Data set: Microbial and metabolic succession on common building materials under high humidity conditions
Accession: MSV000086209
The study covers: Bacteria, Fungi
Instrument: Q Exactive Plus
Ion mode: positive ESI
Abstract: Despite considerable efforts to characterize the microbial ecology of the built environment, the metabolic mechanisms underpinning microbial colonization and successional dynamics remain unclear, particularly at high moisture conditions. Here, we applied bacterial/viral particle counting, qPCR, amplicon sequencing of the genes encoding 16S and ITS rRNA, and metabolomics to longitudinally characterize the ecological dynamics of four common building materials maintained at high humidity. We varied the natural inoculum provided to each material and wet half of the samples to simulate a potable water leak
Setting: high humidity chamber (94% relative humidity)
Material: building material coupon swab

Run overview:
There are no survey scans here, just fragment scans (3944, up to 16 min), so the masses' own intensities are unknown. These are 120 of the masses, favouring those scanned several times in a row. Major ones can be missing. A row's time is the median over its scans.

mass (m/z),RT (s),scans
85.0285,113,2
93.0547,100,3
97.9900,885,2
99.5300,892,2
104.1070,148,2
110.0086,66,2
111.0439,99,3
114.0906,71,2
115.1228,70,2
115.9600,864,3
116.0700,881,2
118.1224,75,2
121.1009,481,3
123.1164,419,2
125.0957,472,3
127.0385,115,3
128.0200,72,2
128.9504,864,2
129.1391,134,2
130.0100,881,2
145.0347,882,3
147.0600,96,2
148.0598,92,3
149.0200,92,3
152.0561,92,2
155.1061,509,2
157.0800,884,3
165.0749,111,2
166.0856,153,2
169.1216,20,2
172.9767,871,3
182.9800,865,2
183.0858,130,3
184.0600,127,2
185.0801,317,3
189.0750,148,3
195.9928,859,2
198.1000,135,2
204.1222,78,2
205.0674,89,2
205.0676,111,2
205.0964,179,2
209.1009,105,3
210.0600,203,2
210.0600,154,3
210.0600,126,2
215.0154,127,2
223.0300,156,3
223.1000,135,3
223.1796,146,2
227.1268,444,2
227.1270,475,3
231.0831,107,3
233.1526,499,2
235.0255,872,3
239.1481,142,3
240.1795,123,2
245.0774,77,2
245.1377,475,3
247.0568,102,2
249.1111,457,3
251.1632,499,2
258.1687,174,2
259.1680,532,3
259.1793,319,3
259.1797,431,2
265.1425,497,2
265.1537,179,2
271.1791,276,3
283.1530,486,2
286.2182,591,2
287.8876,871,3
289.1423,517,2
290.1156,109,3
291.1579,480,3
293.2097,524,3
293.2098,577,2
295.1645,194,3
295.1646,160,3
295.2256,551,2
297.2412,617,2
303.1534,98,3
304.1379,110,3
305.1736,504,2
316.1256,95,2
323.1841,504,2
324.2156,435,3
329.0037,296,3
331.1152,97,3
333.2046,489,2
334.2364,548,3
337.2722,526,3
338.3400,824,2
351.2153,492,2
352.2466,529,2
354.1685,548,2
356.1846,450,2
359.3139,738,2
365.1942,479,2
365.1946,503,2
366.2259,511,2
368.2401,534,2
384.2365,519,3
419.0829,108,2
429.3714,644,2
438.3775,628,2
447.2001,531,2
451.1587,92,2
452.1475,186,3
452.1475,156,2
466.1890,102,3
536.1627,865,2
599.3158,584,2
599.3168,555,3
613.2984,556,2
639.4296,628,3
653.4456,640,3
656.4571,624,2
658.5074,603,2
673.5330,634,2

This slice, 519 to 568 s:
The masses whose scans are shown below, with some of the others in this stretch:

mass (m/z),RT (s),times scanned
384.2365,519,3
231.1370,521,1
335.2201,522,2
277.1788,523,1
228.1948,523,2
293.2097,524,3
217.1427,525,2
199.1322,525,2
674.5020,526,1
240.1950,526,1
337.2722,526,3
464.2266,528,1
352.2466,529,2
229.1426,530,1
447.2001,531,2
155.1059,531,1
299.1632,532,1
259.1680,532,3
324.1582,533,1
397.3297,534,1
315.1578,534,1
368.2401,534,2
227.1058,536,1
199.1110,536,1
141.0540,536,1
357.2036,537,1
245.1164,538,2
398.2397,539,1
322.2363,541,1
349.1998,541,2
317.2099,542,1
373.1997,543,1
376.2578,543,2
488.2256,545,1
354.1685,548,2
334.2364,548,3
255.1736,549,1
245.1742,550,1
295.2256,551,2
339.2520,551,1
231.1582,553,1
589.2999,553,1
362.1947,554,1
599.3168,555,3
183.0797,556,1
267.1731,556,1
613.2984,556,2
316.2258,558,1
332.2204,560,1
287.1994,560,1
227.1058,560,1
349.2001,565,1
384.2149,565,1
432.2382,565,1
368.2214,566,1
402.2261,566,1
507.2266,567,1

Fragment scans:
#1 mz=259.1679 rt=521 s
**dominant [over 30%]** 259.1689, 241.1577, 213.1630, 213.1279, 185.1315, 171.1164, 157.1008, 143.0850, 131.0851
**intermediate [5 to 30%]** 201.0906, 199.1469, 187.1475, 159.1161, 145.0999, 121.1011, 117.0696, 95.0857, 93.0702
Composition C17H23O2+; not identified further.
Peak assignments: 93.0702: C7H9+ (loss of C10H14O2); 95.0857: C7H11+ (loss of C10H12O2); 117.0696: C9H9+ (loss of C8H14O2); 121.1011: C9H13+ (loss of C8H10O2); 131.0851: C10H11+ (loss of C7H12O2); 143.0850: C11H11+ (loss of C6H12O2); 145.0999: C11H13+ (loss of C6H10O2); 157.1008: C12H13+ (loss of C5H10O2); 159.1161: C12H15+ (loss of C5H8O2); 171.1164: C13H15+ (loss of C4H8O2); 185.1315: C14H17+ (loss of C3H6O2); 187.1475: C14H19+ (loss of C3H4O2); 199.1469: C15H19+ (loss of C2H4O2); 201.0906: C13H13O2+ (loss of C4H10); 213.1279: C15H17O+ (loss of C2H6O); 213.1630: C16H21+ (loss of CH2O2); 241.1577: C17H21O+ (loss of H2O); 259.1689: C17H23O2+ precursor

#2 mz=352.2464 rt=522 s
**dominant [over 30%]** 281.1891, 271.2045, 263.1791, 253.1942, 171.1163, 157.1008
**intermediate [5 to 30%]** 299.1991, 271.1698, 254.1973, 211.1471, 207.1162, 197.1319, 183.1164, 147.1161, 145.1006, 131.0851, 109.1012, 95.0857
C20H34NO4+; most likely C20H30O4 as [M+NH4]+. No structure assigned. Likely class: Prenol lipids.
Peak assignments: 95.0857: C7H11+; 109.1012: C8H13+; 131.0851: C10H11+; 145.1006: C11H13+; 147.1161: C11H15+; 157.1008: C12H13+; 171.1163: C13H15+; 183.1164: C14H15+; 253.1942: C19H25+; 263.1791: C20H23+; 271.1698: C18H23O2+; 271.2045: C19H27O+; 281.1891: C20H25O+; 299.1991: C20H27O2+ (loss of 2 H2O + NH3)

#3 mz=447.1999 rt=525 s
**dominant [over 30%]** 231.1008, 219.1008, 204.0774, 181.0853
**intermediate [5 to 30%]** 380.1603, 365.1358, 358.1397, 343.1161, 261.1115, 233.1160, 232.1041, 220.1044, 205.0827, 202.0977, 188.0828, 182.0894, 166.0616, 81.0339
Level 2: epiyangambin | C24H30O8 | [M+H]+ | COc1cc(C2OCC3C(c4cc(OC)c(OC)c(OC)c4)OCC23)cc(OC)c1OC. Class: Lignans, neolignans and related compounds / Furanoid lignans.
Peak assignments: 81.0339: C5H5O+; 181.0853: C10H13O3+; 202.0977: C13H14O2+•; 204.0774: C12H12O3+•; 219.1008: C13H15O3+; 231.1008: C14H15O3+; 233.1160: C14H17O3+; 261.1115: C15H17O4+ (loss of C9H14O4); 343.1161: C19H19O6+ (loss of C5H12O2); 358.1397: C20H22O6+•; 365.1358: C22H21O5+

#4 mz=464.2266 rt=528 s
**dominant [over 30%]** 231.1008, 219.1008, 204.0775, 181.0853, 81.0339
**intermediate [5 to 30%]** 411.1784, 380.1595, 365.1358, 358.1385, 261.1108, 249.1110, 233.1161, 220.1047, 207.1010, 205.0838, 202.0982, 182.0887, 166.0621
Elutes with scan 3, and the two masses fit one molecule, C24H30O8, as [M+H]+ there and [M+NH4]+ here. Formula C24H30O8, ion [M+NH4]+. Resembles epiyangambin (COc1cc(C2OCC3C(c4cc(OC)c(OC)c(OC)c4)OCC23)cc(OC)c1OC) but not peak for peak; possibly an isomer. Belongs to Furanoid lignans.
Peak assignments: 81.0339: C5H5O+; 181.0853: C10H13O3+; 204.0775: C12H12O3+•; 207.1010: C12H15O3+; 219.1008: C13H15O3+; 231.1008: C14H15O3+; 233.1161: C14H17O3+; 249.1110: C14H17O4+; 261.1108: C15H17O4+; 358.1385: C20H22O6+•; 365.1358: C22H21O5+; 411.1784: C24H27O6+ (loss of 2 H2O + NH3)

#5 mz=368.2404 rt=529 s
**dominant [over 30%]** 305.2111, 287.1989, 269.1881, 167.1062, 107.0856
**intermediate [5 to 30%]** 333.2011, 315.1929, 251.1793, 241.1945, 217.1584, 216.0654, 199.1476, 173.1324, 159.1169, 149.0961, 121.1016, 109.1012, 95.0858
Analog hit: 9-hydroxy-7-(2-hydroxypropan-2-yl)-1,4a-dimethyl-2,3,4,9,10,10a-hexahydrophenanthrene-1-carboxylic acid | CC(C)(O)c1ccc2c(c1)C(O)CC1C(C)(C(=O)O)CCCC21C | [M+NH4]+ | delta +18.0106 | +H2O. (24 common, 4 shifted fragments) Ion formula C20H34NO5+. The link is tentative.
Peak assignments: 95.0858: C7H11+; 107.0856: C8H11+; 109.1012: C8H13+; 121.1016: C9H13+; 149.0961: C10H13O+; 159.1169: C12H15+; 167.1062: C10H15O2+; 173.1324: C13H17+ (loss of C7H17NO5); 199.1476: C15H19+; 217.1584: C15H21O+ (loss of C5H13NO4); 241.1945: C18H25+; 251.1793: C19H23+; 269.1881: C19H25O+; 287.1989: C19H27O2+; 305.2111: C19H29O3+ (loss of CH5NO2)

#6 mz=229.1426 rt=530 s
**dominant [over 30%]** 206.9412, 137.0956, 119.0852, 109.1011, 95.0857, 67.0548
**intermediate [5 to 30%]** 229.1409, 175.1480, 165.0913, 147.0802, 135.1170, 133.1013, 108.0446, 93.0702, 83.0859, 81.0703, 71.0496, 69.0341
C12H21O4+; most likely C12H20O4 as [M+H]+. No structure assigned.
Peak assignments: 67.0548: C5H7+ (loss of C7H14O4); 69.0341: C4H5O+ (loss of C8H16O3); 71.0496: C4H7O+ (loss of C8H14O3); 81.0703: C6H9+ (loss of C6H12O4); 83.0859: C6H11+ (loss of C6H10O4); 93.0702: C7H9+ (loss of C5H12O4); 95.0857: C7H11+ (loss of C5H10O4); 109.1011: C8H13+ (loss of C4H8O4); 119.0852: C9H11+; 133.1013: C10H13+; 135.1170: C10H15+ (loss of C2H6O4); 137.0956: C9H13O+ (loss of C3H8O3); 147.0802: C10H11O+; 165.0913: C10H13O2+; 229.1409: C12H21O4+ precursor

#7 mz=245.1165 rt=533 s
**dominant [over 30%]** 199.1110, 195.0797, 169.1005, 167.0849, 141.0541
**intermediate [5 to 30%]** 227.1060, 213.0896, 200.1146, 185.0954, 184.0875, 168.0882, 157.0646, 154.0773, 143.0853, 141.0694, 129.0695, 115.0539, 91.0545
C15H17O3+; most likely C15H16O3 as [M+H]+. No structure assigned.
Peak assignments: 91.0545: C7H7+ (loss of C8H10O3); 115.0539: C9H7+ (loss of C6H10O3); 129.0695: C10H9+ (loss of C5H8O3); 141.0541: C7H9O3+ (loss of C8H8); 141.0694: C11H9+ (loss of C4H8O3); 143.0853: C11H11+ (loss of C4H6O3); 154.0773: C12H10+•; 157.0646: C11H9O+ (loss of C4H8O2); 167.0849: C13H11+ (loss of C2H6O3); 169.1005: C13H13+ (loss of C2H4O3); 184.0875: C13H12O+•; 185.0954: C13H13O+ (loss of C2H4O2); 195.0797: C14H11O+; 199.1110: C14H15O+ (loss of CH2O2); 213.0896: C14H13O2+ (loss of CH4O); 227.1060: C15H15O2+ (loss of H2O)
Ranked candidates for C15H16O3 [M+H]+: COC1=CC(=O)OC(C=Cc2ccccc2)C1C: 21%; COC1=C(C)C(=O)OC(C=Cc2ccccc2)C1: 14%; something else: 65%

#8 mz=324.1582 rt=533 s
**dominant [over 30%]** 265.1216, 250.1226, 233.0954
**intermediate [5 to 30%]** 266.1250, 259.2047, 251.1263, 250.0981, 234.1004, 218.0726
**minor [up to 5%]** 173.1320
C20H22NO3+; most likely C20H21NO3 as [M+H]+. No structure assigned.
Peak assignments: 173.1320: C13H17+ (loss of C7H5NO3); 233.0954: C17H13O+ (loss of C3H9NO2); 250.0981: C17H14O2+•; 250.1226: C17H16NO+ (loss of C3H6O2); 265.1216: C18H17O2+ (loss of C2H5NO)
Ranked candidates for C20H21NO3 [M+H]+: N-Acetylnornuciferine, COc1cc2c3c(c1OC)-c1ccccc1CC3N(C(C)=O)CC2: 36%; N-[2-(3,4-dimethoxyphenanthren-1-yl)ethyl]acetamide, COc1cc(CCNC(C)=O)c2ccc3ccccc3c2c1OC: 4%; something else: 60%

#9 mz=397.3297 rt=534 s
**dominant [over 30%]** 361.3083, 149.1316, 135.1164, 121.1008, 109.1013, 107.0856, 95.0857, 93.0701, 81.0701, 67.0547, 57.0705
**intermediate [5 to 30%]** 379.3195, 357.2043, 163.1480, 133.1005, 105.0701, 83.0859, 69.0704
Composition C24H45O4+; not identified further.
Peak assignments: 57.0705: C4H9+; 67.0547: C5H7+; 69.0704: C5H9+; 81.0701: C6H9+; 83.0859: C6H11+; 93.0701: C7H9+; 95.0857: C7H11+; 105.0701: C8H9+; 107.0856: C8H11+; 109.1013: C8H13+; 121.1008: C9H13+; 133.1005: C10H13+; 135.1164: C10H15+; 149.1316: C11H17+; 163.1480: C12H19+; 361.3083: C24H41O2+ (loss of 2 H2O); 379.3195: C24H43O3+ (loss of H2O)

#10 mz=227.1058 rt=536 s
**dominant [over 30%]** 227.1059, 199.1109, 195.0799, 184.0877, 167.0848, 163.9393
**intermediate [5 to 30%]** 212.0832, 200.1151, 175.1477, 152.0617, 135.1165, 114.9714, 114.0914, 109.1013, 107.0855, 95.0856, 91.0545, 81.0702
Appears at about the same time as scan 7, and the two masses fit one molecule, C15H16O3, as [M+H]+ there and [M+H-H2O]+ here. The ion is then C15H15O2+.
Peak assignments: 81.0702: C6H9+ (loss of C9H6O2); 91.0545: C7H7+ (loss of C8H8O2); 95.0856: C7H11+ (loss of C8H4O2); 107.0855: C8H11+ (loss of C7H4O2); 167.0848: C13H11+ (loss of C2H4O2); 184.0877: C13H12O+•; 195.0799: C14H11O+ (loss of CH4O); 199.1109: C14H15O+ (loss of CO); 212.0832: C14H12O2+•; 227.1059: C15H15O2+ precursor

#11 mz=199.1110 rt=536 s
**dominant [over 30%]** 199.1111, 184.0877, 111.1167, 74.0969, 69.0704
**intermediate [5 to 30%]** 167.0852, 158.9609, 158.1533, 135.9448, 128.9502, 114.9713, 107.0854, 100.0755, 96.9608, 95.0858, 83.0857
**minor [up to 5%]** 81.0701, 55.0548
Ion formula probably C14H15O+.

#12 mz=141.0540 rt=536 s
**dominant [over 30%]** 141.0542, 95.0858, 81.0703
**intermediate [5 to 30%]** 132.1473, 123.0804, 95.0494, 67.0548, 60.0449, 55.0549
Ion formula probably C7H9O3+.

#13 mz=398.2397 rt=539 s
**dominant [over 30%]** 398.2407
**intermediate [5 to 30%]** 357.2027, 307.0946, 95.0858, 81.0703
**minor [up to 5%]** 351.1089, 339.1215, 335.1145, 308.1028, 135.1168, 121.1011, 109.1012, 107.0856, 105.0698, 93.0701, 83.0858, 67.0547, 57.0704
C21H33N3NaO3+; most likely C21H33N3O3 as [M+Na]+. No structure assigned. Another ion of the same compound would help confirm this.
Peak assignments: 57.0704: C4H9+; 67.0547: C5H7+; 81.0703: C6H9+; 83.0858: C6H11+; 93.0701: C7H9+; 95.0858: C7H11+; 105.0698: C8H9+; 107.0856: C8H11+; 109.1012: C8H13+; 121.1011: C9H13+; 135.1168: C10H15+; 357.2027: C18H28N3NaO3+•; 398.2407: C21H33N3NaO3+ precursor

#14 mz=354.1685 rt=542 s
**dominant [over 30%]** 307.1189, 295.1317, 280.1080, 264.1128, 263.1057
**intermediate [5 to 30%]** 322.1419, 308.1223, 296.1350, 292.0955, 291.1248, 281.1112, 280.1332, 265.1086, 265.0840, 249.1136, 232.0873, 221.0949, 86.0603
Composition C21H24NO4+; not identified further. Likely class: Aporphines.
Peak assignments: 86.0603: C4H8NO+; 221.0949: C16H13O+ (loss of C5H11NO3); 249.1136: C17H15NO+•; 263.1057: C18H15O2+ (loss of C3H9NO2); 264.1128: C18H16O2+•; 265.0840: C17H13O3+ (loss of C4H11NO); 265.1086: C17H15NO2+•; 280.1080: C18H16O3+•; 280.1332: C18H18NO2+ (loss of C3H6O2); 292.0955: C18H14NO3+; 295.1317: C19H19O3+ (loss of C2H5NO); 307.1189: C19H17NO3+•; 322.1419: C20H20NO3+ (loss of CH4O)

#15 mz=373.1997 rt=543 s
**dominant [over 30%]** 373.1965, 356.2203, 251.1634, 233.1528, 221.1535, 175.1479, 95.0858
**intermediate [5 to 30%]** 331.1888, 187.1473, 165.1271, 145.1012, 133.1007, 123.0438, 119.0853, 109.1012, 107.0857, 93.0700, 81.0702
Ion formula probably C22H29O5+.
Peak assignments: 81.0702: C6H9+; 93.0700: C7H9+; 95.0858: C7H11+; 107.0857: C8H11+; 109.1012: C8H13+; 119.0853: C9H11+; 123.0438: C7H7O2+; 133.1007: C10H13+; 145.1012: C11H13+; 165.1271: C11H17O+; 175.1479: C13H19+ (loss of C9H10O5); 187.1473: C14H19+ (loss of C8H10O5); 221.1535: C14H21O2+ (loss of C8H8O3); 233.1528: C15H21O2+ (loss of C7H8O3); 251.1634: C15H23O3+ (loss of C7H6O2); 331.1888: C20H27O4+ (loss of C2H2O); 373.1965: C22H29O5+ precursor

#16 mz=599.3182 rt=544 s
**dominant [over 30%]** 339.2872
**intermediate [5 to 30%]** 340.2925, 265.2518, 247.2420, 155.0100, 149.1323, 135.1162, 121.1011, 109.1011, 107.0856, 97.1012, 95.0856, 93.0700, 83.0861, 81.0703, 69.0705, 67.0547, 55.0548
Lipid LPI 18:1 (C27H51O12P, [M+H]+); chains and positions are not fixed.
Peak assignments: 55.0548: C4H7+; 67.0547: C5H7+; 69.0705: C5H9+; 81.0703: C6H9+; 83.0861: C6H11+; 93.0700: C7H9+; 95.0856: C7H11+; 97.1012: C7H13+; 107.0856: C8H11+; 109.1011: C8H13+; 121.1011: C9H13+; 135.1162: C10H15+; 149.1323: C11H17+; 155.0100: C3H8O5P+; 247.2420: C18H31+; 265.2518: C18H33O+; 339.2872: C21H39O3+

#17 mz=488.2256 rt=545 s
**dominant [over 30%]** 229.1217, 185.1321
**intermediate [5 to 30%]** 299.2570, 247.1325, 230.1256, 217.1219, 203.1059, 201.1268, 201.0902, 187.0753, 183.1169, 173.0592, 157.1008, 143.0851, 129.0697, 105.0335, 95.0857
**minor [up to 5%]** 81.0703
C26H34NO8+; most likely C26H30O8 as [M+NH4]+. No structure assigned.
Peak assignments: 81.0703: C6H9+; 95.0857: C7H11+; 105.0335: C7H5O+; 129.0697: C10H9+; 143.0851: C11H11+; 157.1008: C12H13+; 173.0592: C11H9O2+; 183.1169: C14H15+; 185.1321: C14H17+; 187.0753: C12H11O2+; 201.0902: C13H13O2+; 201.1268: C14H17O+; 203.1059: C13H15O2+; 217.1219: C14H17O2+; 229.1217: C15H17O2+; 247.1325: C15H19O3+

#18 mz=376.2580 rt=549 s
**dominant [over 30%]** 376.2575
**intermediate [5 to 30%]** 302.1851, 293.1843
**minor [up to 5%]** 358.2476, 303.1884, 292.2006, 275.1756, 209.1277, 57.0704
Elutes with scan 13, and together they fit one molecule, C21H33N3O3, as [M+Na]+ there and [M+H]+ here. Likely CC(C)(C)C(=O)Nc1cc(NC(=O)C(C)(C)C)cc(NC(=O)C(C)(C)C)c1 (C21H33N3O3, [M+H]+). Likely class: Benzene and substituted derivatives.
Peak assignments: 57.0704: C4H9+ (piece *C(C)(C)C); 209.1277: C11H17N2O2+ (loss of C10H17NO); 275.1756: C16H23N2O2+ (piece *c1cc(NC(=O)C(C)(C)C)cc(NC(=O)C(C)(C)C)c1); 292.2006: C16H26N3O2+ (piece *Nc1cc(NC(=O)C(C)(C)C)cc(NC(=O)C(C)(C)C)c1); 293.1843: C16H25N2O3+ (loss of C5H9N); 302.1851: C17H24N3O2+ (loss of C4H10O); 358.2476: C21H32N3O2+ (loss of H2O); 376.2575: C21H34N3O3+ precursor
Ranked candidates for C21H33N3O3 [M+H]+: CC(C)(C)C(=O)Nc1cc(NC(=O)C(C)(C)C)cc(NC(=O)C(C)(C)C)c1: 76%; something else: 24%

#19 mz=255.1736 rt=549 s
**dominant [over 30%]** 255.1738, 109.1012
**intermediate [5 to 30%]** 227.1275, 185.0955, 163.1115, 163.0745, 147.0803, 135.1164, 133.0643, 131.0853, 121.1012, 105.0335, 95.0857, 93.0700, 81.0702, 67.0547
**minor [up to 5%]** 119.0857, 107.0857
Composition C18H23O+; not identified further.
Peak assignments: 67.0547: C5H7+ (loss of C13H16O); 81.0702: C6H9+ (loss of C12H14O); 93.0700: C7H9+ (loss of C11H14O); 95.0857: C7H11+ (loss of C11H12O); 105.0335: C7H5O+ (loss of C11H18); 107.0857: C8H11+ (loss of C10H12O); 109.1012: C8H13+ (loss of C10H10O); 119.0857: C9H11+ (loss of C9H12O); 121.1012: C9H13+ (loss of C9H10O); 131.0853: C10H11+ (loss of C8H12O); 133.0643: C9H9O+ (loss of C9H14); 135.1164: C10H15+ (loss of C8H8O); 147.0803: C10H11O+ (loss of C8H12); 163.1115: C11H15O+ (loss of C7H8); 185.0955: C13H13O+ (loss of C5H10); 255.1738: C18H23O+ precursor

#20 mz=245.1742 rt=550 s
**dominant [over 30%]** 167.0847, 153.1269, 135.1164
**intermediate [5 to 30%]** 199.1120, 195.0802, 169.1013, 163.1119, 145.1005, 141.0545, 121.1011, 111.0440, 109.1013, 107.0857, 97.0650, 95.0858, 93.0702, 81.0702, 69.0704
Ion formula probably C13H25O4+.
Peak assignments: 69.0704: C5H9+ (loss of C8H16O4); 81.0702: C6H9+ (loss of C7H16O4); 93.0702: C7H9+; 95.0858: C7H11+ (loss of C6H14O4); 97.0650: C6H9O+ (loss of C7H16O3); 107.0857: C8H11+; 109.1013: C8H13+ (loss of C5H12O4); 111.0440: C6H7O2+; 121.1011: C9H13+; 135.1164: C10H15+; 145.1005: C11H13+; 153.1269: C10H17O+ (loss of C3H8O3); 163.1119: C11H15O+

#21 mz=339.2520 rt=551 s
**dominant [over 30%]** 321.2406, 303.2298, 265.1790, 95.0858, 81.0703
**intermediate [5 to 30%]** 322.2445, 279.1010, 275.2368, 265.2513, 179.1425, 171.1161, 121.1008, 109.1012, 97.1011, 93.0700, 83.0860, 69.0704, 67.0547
Composition C20H35O4+; not identified further.
Peak assignments: 67.0547: C5H7+; 69.0704: C5H9+; 81.0703: C6H9+; 83.0860: C6H11+; 93.0700: C7H9+; 95.0858: C7H11+; 97.1011: C7H13+; 109.1012: C8H13+; 121.1008: C9H13+; 171.1161: C13H15+; 179.1425: C12H19O+ (loss of C8H16O3); 265.1790: C16H25O3+ (loss of C4H10O); 265.2513: C18H33O+ (loss of C2H2O3); 275.2368: C19H31O+ (loss of CH2O2 + H2O); 303.2298: C20H31O2+ (loss of 2 H2O); 321.2406: C20H33O3+ (loss of H2O)

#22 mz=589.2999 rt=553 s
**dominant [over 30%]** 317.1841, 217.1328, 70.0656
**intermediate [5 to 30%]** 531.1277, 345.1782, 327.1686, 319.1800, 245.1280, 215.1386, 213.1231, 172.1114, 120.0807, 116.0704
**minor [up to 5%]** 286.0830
By mass alone: 172.1114 C12H14N+, 120.0807 C8H10N+, 116.0704 C5H10NO2+, 70.0656 C4H8N+. Commonly read as 70.0656 (proline immonium), though other structures fit. No confident formula. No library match.

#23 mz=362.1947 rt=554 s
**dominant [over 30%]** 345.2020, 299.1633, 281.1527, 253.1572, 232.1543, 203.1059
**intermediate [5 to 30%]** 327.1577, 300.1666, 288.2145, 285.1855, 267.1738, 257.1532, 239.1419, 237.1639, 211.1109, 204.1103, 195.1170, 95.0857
Composition C20H28NO5+; not identified further.
Peak assignments: 95.0857: C7H11+; 195.1170: C15H15+ (loss of C5H13NO5); 203.1059: C13H15O2+ (loss of C7H13NO3); 211.1109: C15H15O+ (loss of C5H13NO4); 232.1543: C11H22NO4+ (loss of C9H6O); 237.1639: C18H21+ (loss of C2H7NO5); 239.1419: C17H19O+ (loss of C3H9NO4); 253.1572: C18H21O+ (loss of C2H7NO4); 257.1532: C17H21O2+ (loss of C3H7NO3); 267.1738: C19H23O+ (loss of CH5NO4); 281.1527: C19H21O2+; 285.1855: C19H25O2+ (loss of CH3NO3); 299.1633: C19H23O3+ (loss of CH5NO2); 327.1577: C20H23O4+ (loss of H2O + NH3)

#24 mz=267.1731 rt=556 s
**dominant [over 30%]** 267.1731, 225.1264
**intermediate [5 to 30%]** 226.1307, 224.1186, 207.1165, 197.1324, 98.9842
Composition C19H23O+; not identified further.
Peak assignments: 197.1324: C15H17+ (loss of C4H6O); 207.1165: C16H15+ (loss of C3H8O); 224.1186: C16H16O+•; 225.1264: C16H17O+ (loss of C3H6); 267.1731: C19H23O+ precursor

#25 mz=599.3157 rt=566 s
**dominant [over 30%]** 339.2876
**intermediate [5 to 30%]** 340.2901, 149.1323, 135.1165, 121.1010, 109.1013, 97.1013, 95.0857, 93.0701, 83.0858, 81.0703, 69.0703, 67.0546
Lipid LPI 18:1 (C27H51O12P, [M+H]+); chains and positions are not fixed.
Peak assignments: 67.0546: C5H7+; 69.0703: C5H9+; 81.0703: C6H9+; 83.0858: C6H11+; 93.0701: C7H9+; 95.0857: C7H11+; 97.1013: C7H13+; 109.1013: C8H13+; 121.1010: C9H13+; 135.1165: C10H15+; 149.1323: C11H17+; 339.2876: C21H39O3+

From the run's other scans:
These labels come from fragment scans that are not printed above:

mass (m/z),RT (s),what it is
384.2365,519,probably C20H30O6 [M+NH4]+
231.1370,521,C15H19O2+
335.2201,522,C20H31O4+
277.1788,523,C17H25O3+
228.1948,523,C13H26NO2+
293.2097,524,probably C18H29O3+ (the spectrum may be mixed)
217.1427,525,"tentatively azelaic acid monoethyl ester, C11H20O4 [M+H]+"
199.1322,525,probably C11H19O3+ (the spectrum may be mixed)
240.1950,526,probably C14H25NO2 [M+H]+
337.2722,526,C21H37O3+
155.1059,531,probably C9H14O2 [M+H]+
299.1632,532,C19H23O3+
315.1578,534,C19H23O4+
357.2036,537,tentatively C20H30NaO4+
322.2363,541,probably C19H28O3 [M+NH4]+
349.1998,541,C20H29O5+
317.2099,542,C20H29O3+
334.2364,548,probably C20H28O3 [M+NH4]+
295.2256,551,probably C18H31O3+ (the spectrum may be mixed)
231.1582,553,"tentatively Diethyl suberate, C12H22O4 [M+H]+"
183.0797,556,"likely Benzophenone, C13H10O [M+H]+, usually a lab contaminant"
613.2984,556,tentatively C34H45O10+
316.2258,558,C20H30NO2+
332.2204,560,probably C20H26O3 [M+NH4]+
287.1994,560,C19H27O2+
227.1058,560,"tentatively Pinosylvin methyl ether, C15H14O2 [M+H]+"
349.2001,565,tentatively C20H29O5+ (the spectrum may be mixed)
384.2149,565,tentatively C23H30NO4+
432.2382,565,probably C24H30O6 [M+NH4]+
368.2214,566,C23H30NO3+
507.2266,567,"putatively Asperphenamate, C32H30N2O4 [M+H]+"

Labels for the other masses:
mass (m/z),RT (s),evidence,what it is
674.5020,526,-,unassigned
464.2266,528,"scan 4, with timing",probably [M+NH4]+ of the molecule that gives 447.2001 (putatively epiyangambin)
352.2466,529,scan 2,probably C20H30O4 [M+NH4]+
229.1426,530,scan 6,probably C12H20O4 [M+H]+
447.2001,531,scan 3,"putatively epiyangambin, C24H30O8 [M+H]+"
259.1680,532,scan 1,C17H23O2+
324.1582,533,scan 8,probably C20H21NO3 [M+H]+
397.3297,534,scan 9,C24H45O4+
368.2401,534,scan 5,C20H34NO5+
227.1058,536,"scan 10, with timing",probably [M+H-H2O]+ of the molecule that gives 245.1164 (C15H16O3)
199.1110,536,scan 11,tentatively C14H15O+
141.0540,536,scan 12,tentatively C7H9O3+
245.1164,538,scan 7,probably C15H16O3 [M+H]+
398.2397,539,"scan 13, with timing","probably [M+Na]+ of the molecule that gives 376.2578 (C21H33N3O3), usually a lab contaminant"
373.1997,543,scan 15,tentatively C22H29O5+
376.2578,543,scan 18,"likely CC(C)(C)C(=O)Nc1cc(NC(=O)C(C)(C)C)cc(NC(=O)C(C)(C)C)c1, C21H33N3O3 [M+H]+, usually a lab contaminant"
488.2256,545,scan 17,probably C26H30O8 [M+NH4]+
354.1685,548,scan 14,C21H24NO4+
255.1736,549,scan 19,C18H23O+
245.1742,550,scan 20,tentatively C13H25O4+
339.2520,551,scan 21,C20H35O4+
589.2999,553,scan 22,unassigned
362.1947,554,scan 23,C20H28NO5+
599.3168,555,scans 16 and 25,"LPI 18:1, C27H51O12P [M+H]+"
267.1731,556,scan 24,C19H23O+
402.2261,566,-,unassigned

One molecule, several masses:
- At 531 s, 2 masses probably come from one molecule, putatively epiyangambin (C24H30O8): 447.2001 [M+H]+ and 464.2266 [M+NH4]+.
- At 538 s, 2 masses probably come from one molecule, C15H16O3: 245.1164 [M+H]+ and 227.1058 [M+H-H2O]+.
- At 543 s, 2 masses probably come from one molecule, likely CC(C)(C)C(=O)Nc1cc(NC(=O)C(C)(C)C)cc(NC(=O)C(C)(C)C)c1 (C21H33N3O3), usually a lab contaminant: 376.2578 [M+H]+ and 398.2397 [M+Na]+.